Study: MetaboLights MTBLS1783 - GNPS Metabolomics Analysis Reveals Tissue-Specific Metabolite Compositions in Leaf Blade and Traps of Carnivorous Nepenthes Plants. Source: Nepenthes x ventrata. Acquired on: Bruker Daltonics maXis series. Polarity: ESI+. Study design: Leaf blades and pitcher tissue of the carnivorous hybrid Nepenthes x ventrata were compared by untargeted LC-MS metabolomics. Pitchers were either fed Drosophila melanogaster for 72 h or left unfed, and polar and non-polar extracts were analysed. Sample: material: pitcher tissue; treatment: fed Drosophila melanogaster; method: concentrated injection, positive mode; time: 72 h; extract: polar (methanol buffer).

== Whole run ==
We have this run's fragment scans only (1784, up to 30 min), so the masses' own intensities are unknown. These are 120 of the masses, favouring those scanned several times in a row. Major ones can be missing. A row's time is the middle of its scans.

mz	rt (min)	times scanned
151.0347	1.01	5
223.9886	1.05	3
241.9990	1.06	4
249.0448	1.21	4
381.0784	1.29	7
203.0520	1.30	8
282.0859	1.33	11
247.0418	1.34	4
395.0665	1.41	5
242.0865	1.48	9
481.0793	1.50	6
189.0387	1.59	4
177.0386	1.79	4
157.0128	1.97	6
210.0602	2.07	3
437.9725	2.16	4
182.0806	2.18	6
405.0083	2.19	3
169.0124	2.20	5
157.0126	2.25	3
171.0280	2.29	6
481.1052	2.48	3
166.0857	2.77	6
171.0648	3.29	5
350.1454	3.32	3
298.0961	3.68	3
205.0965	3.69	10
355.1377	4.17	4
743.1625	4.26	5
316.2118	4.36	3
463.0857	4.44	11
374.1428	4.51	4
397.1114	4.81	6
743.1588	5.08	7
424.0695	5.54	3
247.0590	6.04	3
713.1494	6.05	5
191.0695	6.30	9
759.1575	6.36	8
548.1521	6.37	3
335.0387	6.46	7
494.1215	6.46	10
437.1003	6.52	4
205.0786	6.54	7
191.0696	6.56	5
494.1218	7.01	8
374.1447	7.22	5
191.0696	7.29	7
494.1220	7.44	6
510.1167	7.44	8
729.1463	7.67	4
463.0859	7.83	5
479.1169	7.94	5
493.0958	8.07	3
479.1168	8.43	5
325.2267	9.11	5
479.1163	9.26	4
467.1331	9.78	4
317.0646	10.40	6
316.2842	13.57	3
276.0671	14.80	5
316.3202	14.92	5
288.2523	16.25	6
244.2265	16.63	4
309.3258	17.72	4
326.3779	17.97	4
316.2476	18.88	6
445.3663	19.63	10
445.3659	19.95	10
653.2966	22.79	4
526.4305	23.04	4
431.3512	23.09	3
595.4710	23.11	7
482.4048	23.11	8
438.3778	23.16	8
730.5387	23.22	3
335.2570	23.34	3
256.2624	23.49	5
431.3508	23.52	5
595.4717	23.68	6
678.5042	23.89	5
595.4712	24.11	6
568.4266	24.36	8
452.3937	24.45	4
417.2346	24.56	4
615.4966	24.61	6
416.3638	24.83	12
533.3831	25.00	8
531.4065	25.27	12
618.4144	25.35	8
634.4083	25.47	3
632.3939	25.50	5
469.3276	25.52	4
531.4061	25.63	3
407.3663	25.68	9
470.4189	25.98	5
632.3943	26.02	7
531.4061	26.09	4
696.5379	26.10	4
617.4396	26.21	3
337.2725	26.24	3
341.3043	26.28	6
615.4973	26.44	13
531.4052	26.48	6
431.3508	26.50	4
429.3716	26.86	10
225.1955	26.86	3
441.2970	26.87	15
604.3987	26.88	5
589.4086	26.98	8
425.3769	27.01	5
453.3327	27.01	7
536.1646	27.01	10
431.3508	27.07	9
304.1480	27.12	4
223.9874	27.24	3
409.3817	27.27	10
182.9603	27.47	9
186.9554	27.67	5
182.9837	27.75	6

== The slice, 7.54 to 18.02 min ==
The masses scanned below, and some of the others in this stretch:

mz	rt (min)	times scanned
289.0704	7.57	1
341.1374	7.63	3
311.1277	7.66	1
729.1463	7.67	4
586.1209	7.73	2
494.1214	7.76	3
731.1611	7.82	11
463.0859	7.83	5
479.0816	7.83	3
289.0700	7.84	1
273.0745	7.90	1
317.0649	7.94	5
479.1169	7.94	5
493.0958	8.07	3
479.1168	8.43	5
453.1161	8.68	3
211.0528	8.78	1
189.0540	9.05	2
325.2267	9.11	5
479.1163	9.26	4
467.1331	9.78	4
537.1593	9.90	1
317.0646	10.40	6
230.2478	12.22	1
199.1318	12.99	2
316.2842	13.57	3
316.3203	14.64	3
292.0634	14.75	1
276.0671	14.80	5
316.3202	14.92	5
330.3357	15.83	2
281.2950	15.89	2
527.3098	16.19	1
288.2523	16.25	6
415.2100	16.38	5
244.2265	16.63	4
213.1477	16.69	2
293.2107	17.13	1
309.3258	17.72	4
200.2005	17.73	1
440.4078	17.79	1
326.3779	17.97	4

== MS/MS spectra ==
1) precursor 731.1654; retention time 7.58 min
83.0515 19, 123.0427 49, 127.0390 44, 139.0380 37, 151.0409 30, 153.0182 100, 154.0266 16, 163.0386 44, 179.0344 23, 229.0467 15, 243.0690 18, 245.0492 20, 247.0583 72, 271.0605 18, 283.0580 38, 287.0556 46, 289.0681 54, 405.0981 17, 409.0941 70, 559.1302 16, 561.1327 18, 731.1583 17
Ion formula probably C30H35O21+. A better scan would help confirm this.

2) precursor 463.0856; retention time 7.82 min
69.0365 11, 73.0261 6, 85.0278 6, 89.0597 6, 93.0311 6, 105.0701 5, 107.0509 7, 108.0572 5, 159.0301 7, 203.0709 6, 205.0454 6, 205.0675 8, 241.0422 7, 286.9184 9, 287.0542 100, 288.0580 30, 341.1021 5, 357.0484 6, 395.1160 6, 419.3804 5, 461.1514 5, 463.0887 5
Fragment formulas: 287.0542 C15H11O6+, 89.0597 C4H9O2+, 85.0278 C4H5O2+. Likely formula C21H18O12 ([M+H]+, ion C21H19O12+). Class: Flavonoids.
Structure candidates, most likely first: Scutellarein-7-glucuronide, O=C(O)C1OC(Oc2cc3oc(-c4ccc(O)cc4)cc(=O)c3c(O)c2O)C(O)C(O)C1O as [M+H]+ (0.26); O=C(O)C1OC(Oc2cc3c(O)cc(O)cc3[o+]c2-c2ccc(O)c(O)c2)C(O)C(O)C1O as [M]+ (0.07); O=C(O)C1OC(Oc2cc(O)c3cc(O)c(-c4ccc(O)c(O)c4)[o+]c3c2)C(O)C(O)C1O as [M]+ (0.05); Luteolin 3'-o-glucuronide, O=C(O)C1OC(Oc2cc(-c3cc(=O)c4c(O)cc(O)cc4o3)ccc2O)C(O)C(O)C1O as [M+H]+ (0.04); none of these (0.58)

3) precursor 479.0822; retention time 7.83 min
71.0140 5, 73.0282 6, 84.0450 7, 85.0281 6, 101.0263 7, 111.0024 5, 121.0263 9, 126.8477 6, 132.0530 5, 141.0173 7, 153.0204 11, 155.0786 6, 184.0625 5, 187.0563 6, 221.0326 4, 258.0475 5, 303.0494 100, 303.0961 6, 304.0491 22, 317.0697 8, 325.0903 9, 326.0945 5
Peaks explained: 303.0494 C15H11O7+, 141.0173 C6H5O4+, 85.0281 C4H5O2+, 73.0282 C3H5O2+. Tentatively Quercetin-3-O-glucuronide, O=C(O)C1OC(Oc2c(-c3ccc(O)c(O)c3)oc3cc(O)cc(O)c3c2=O)C(O)C(O)C1O or a related isomer (C21H18O13, [M+H]+). Class: Flavonoids.
Structure candidates for C21H18O13 [M+H]+, most likely first: Quercetin-3-O-glucuronide, O=C(O)C1OC(Oc2c(-c3ccc(O)c(O)c3)oc3cc(O)cc(O)c3c2=O)C(O)C(O)C1O (0.26); quercetin-3'-glucuronide, O=C(O)C1OC(Oc2cc(-c3oc4cc(O)cc(O)c4c(=O)c3O)ccc2O)C(O)C(O)C1O (0.03); none of these (0.71)

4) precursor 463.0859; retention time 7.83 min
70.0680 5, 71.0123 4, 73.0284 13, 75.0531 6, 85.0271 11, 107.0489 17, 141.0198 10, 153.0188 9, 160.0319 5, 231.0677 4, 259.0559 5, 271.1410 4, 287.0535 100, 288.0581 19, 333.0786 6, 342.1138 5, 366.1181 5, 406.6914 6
Assigned product ions: 287.0535 C15H11O6+, 153.0188 C7H5O4+, 107.0489 C7H7O+, 73.0284 C3H5O2+. Likely formula C21H18O12 ([M+H]+, ion C21H19O12+). Class: Flavonoids.
Structure candidates for C21H18O12 [M+H]+, most likely first: Scutellarein-7-glucuronide, O=C(O)C1OC(Oc2cc3oc(-c4ccc(O)cc4)cc(=O)c3c(O)c2O)C(O)C(O)C1O (0.13); Kaempferol 3-glucuronide, O=C(O)C1OC(Oc2c(-c3ccc(O)cc3)oc3cc(O)cc(O)c3c2=O)C(O)C(O)C1O (0.05); none of these (0.82)

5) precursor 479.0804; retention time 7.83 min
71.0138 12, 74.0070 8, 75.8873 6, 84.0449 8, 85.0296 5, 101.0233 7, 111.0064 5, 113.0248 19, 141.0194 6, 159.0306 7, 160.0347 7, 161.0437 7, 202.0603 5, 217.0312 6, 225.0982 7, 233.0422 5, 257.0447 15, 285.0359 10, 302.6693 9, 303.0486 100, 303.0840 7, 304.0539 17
Assigned ions: 303.0486 C15H11O7+, 257.0447 C14H9O5+, 101.0233 C4H5O3+. [M+H]+ of C21H18O13; probably Quercetin-3-O-glucuronide, O=C(O)C1OC(Oc2c(-c3ccc(O)c(O)c3)oc3cc(O)cc(O)c3c2=O)C(O)C(O)C1O or a near isomer.
Structure candidates for C21H18O13 [M+H]+, most likely first: Quercetin-3-O-glucuronide, O=C(O)C1OC(Oc2c(-c3ccc(O)c(O)c3)oc3cc(O)cc(O)c3c2=O)C(O)C(O)C1O (0.10); none of these (0.90)

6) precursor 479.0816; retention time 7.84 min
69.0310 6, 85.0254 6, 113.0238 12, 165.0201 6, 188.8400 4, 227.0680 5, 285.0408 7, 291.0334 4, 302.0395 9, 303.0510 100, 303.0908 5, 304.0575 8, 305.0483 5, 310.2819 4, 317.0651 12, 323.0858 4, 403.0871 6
Ion formula C21H19O13+; adduct and structure open. A better scan would help confirm this.

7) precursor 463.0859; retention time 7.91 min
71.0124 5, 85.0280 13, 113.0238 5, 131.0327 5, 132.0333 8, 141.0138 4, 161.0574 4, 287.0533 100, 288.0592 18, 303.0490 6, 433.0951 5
Likely formula C21H18O12 ([M+H]+, ion C21H19O12+). A better scan would help confirm this.
Structure candidates for C21H18O12 [M+H]+, most likely first: Scutellarein-7-glucuronide, O=C(O)C1OC(Oc2cc3oc(-c4ccc(O)cc4)cc(=O)c3c(O)c2O)C(O)C(O)C1O (0.12); Kaempferol 3-glucuronide, O=C(O)C1OC(Oc2c(-c3ccc(O)cc3)oc3cc(O)cc(O)c3c2=O)C(O)C(O)C1O (0.04); none of these (0.84)

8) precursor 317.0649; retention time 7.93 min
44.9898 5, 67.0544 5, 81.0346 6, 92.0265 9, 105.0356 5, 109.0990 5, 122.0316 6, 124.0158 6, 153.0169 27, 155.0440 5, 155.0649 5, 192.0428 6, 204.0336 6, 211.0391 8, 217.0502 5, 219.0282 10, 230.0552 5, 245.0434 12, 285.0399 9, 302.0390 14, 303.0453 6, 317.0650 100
Assigned ions: 245.0434 C13H9O5+, 219.0282 C11H7O5+, 153.0169 C7H5O4+. Ion formula C16H13O7+; adduct and structure open.

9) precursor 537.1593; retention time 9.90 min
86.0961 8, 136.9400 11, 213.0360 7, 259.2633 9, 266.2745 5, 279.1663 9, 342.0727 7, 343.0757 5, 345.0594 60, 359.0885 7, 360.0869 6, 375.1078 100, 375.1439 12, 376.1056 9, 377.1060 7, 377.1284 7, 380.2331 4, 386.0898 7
Assigned product ions: 375.1439 C20H23O7+, 375.1078 C19H19O8+, 345.0594 C17H13O8+. Ion formula C25H29O13+; adduct and structure open.
Structure candidates for C25H28O13 [M+H]+, most likely first: Galactobuxin, COc1cc(-c2oc3cc(OC)c(OC)c(O)c3c(=O)c2OC)ccc1OC1OC(CO)C(O)C(O)C1O (0.34); 5,4'-Dihidroxy-7,8,2',3'-tetramethoxy flavone 5-glucoside, COc1cc(OC2OC(CO)C(O)C(O)C2O)c2c(=O)cc(-c3ccc(O)c(OC)c3OC)oc2c1OC (0.12); COc1ccc(OC)c(-c2oc3cc(OC)c(OC)c(O)c3c(=O)c2OC2OC(CO)C(O)C(O)C2O)c1 (0.05); none of these (0.49)

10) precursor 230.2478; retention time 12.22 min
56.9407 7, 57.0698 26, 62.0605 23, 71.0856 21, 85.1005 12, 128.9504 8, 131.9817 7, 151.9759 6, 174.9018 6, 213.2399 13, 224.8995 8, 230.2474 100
Assigned ions: 71.0856 C5H11+, 62.0605 C2H8NO+, 57.0698 C4H9+. Ion formula probably C14H32NO+.

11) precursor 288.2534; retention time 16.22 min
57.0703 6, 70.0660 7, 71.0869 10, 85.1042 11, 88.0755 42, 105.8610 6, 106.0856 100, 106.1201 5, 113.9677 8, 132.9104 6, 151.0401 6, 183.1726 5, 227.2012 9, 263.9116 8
Tentatively Lauryl diethanolamide, CCCCCCCCCCCC(=O)N(CCO)CCO or a related isomer (C16H33NO3, [M+H]+). A better scan would help confirm this.
Structure candidates for C16H33NO3 [M+H]+, most likely first: Lauryl diethanolamide, CCCCCCCCCCCC(=O)N(CCO)CCO (0.42); none of these (0.58)

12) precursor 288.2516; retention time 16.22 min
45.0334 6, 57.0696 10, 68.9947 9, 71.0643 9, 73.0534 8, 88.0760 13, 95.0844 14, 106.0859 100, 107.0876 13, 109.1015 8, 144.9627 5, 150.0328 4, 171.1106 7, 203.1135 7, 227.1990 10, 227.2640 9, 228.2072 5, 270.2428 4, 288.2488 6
Tentatively Lauryl diethanolamide, CCCCCCCCCCCC(=O)N(CCO)CCO or a related isomer (C16H33NO3, [M+H]+).
Structure candidates for C16H33NO3 [M+H]+, most likely first: Lauryl diethanolamide, CCCCCCCCCCCC(=O)N(CCO)CCO (0.47); none of these (0.53)

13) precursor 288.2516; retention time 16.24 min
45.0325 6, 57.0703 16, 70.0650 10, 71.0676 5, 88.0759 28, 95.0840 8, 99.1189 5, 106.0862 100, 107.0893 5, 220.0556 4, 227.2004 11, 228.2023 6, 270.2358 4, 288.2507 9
Tentatively Lauryl diethanolamide, CCCCCCCCCCCC(=O)N(CCO)CCO or a related isomer (C16H33NO3, [M+H]+). A better scan would help confirm this.

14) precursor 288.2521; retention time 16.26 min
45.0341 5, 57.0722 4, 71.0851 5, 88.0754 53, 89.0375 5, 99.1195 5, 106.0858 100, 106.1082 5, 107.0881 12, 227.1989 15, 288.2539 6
Tentatively Lauryl diethanolamide, CCCCCCCCCCCC(=O)N(CCO)CCO or a related isomer (C16H33NO3, [M+H]+). A better scan would help confirm this.

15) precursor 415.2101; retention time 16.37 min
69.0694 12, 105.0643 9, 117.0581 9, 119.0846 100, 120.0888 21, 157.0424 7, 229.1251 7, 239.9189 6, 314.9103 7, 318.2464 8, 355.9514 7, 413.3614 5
Fragments: 119.0846 C9H11+, 69.0694 C5H9+. Ion formula probably C24H31O6+.

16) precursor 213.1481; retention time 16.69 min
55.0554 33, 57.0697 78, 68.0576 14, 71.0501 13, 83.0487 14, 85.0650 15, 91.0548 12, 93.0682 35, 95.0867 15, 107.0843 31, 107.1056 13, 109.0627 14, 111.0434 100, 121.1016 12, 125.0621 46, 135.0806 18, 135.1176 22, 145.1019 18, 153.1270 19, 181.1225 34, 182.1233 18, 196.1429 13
Ion formula C12H21O3+; adduct and structure open. A better scan would help confirm this.
Structure candidates for C12H20O3 [M+H]+, most likely first: Dihydrojasmonic Acid, CCCCCC1C(=O)CCC1CC(=O)O (0.23); 3-hexan-2-yl-4-(methoxymethyl)-2H-furan-5-one, CCCCC(C)C1=C(COC)C(=O)OC1 (0.03); none of these (0.74)

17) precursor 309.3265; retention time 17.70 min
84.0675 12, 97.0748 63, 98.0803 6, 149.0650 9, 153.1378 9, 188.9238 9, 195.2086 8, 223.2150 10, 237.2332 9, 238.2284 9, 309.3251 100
Ion formula C20H41N2+; adduct and structure open. A better scan would help confirm this.

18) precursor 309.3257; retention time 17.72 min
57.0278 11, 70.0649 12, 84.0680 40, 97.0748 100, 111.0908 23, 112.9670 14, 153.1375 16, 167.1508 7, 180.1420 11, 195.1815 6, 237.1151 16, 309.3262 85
Ion formula probably C20H41N2+. A better scan would help confirm this.

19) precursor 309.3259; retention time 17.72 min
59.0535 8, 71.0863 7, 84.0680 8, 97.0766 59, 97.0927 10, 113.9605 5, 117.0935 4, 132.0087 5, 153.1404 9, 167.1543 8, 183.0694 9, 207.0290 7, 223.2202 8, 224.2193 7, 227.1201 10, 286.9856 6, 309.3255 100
Assigned ions: 167.1543 C10H19N2+, 97.0766 C5H9N2+, 71.0863 C5H11+. Likely formula C20H40N2 ([M+H]+, ion C20H41N2+).
Structure candidates for C20H40N2 [M+H]+, most likely first: 2-heptadecyl-4,5-dihydro-1H-imidazole, CCCCCCCCCCCCCCCCCC1=NCCN1 (0.45); 2-heptadecan-2-yl-4,5-dihydro-1H-imidazole, CCCCCCCCCCCCCCCC(C)C1=NCCN1 (0.04); 1-decyl-2-hexyl-3-methyl-2H-imidazole, CCCCCCCCCCN1C=CN(C)C1CCCCCC (0.03); none of these (0.48)

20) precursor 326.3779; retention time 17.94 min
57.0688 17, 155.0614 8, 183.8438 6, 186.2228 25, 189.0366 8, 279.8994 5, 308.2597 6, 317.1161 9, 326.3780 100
Ion formula probably C22H48N+.

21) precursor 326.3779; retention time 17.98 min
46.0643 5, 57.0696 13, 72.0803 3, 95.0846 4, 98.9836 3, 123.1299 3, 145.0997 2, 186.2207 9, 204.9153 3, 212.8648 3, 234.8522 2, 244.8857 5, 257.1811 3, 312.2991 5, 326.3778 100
Peaks explained: 186.2207 C12H28N+, 72.0803 C4H10N+, 57.0696 C4H9+, 46.0643 C2H8N+. Ion formula probably C22H48N+.

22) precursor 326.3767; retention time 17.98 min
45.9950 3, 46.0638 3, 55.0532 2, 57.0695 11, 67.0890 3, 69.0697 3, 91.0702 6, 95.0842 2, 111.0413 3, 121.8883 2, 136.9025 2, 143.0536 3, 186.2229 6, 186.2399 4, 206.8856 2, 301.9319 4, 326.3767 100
Peaks explained: 69.0697 C5H9+, 57.0695 C4H9+, 55.0532 C4H7+. Ion formula probably C22H48N+.

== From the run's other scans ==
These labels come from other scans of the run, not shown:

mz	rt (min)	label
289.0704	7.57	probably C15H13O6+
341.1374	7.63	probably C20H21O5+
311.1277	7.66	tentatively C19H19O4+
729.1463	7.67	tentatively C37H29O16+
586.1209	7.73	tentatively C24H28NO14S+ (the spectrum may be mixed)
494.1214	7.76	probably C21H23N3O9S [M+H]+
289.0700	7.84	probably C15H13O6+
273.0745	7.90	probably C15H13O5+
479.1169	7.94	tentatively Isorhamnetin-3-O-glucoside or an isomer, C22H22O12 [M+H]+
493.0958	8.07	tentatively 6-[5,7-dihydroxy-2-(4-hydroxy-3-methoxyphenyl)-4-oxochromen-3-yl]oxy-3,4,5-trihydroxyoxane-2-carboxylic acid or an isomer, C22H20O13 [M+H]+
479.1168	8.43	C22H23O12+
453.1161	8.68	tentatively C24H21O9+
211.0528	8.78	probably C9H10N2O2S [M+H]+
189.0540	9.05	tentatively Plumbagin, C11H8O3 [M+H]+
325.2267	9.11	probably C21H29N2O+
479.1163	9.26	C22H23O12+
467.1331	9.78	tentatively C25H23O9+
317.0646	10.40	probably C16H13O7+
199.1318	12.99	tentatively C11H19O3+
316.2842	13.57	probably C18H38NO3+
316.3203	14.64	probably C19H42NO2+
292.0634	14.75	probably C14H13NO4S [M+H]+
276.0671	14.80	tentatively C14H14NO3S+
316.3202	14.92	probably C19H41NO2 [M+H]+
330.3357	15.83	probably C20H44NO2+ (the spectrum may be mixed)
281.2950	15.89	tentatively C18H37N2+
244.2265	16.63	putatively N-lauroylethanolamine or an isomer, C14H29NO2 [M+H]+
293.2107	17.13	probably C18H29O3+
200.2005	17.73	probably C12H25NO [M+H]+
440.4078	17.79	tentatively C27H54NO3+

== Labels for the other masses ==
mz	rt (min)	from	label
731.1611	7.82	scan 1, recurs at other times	tentatively C30H35O21+ (perhaps background, or a peak's tail)
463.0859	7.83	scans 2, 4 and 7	probably C21H18O12 [M+H]+
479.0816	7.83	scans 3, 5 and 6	likely Quercetin-3-O-glucuronide or an isomer, C21H18O13 [M+H]+
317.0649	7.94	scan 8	probably C16H13O7+
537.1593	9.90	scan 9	C25H29O13+
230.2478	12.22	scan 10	tentatively C14H32NO+
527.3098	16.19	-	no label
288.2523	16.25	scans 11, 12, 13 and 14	tentatively Lauryl diethanolamide or an isomer, C16H33NO3 [M+H]+, usually a lab contaminant
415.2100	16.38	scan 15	tentatively C24H31O6+
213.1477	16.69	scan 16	probably C12H21O3+
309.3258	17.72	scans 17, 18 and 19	probably C20H40N2 [M+H]+
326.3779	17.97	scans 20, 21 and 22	tentatively C22H48N+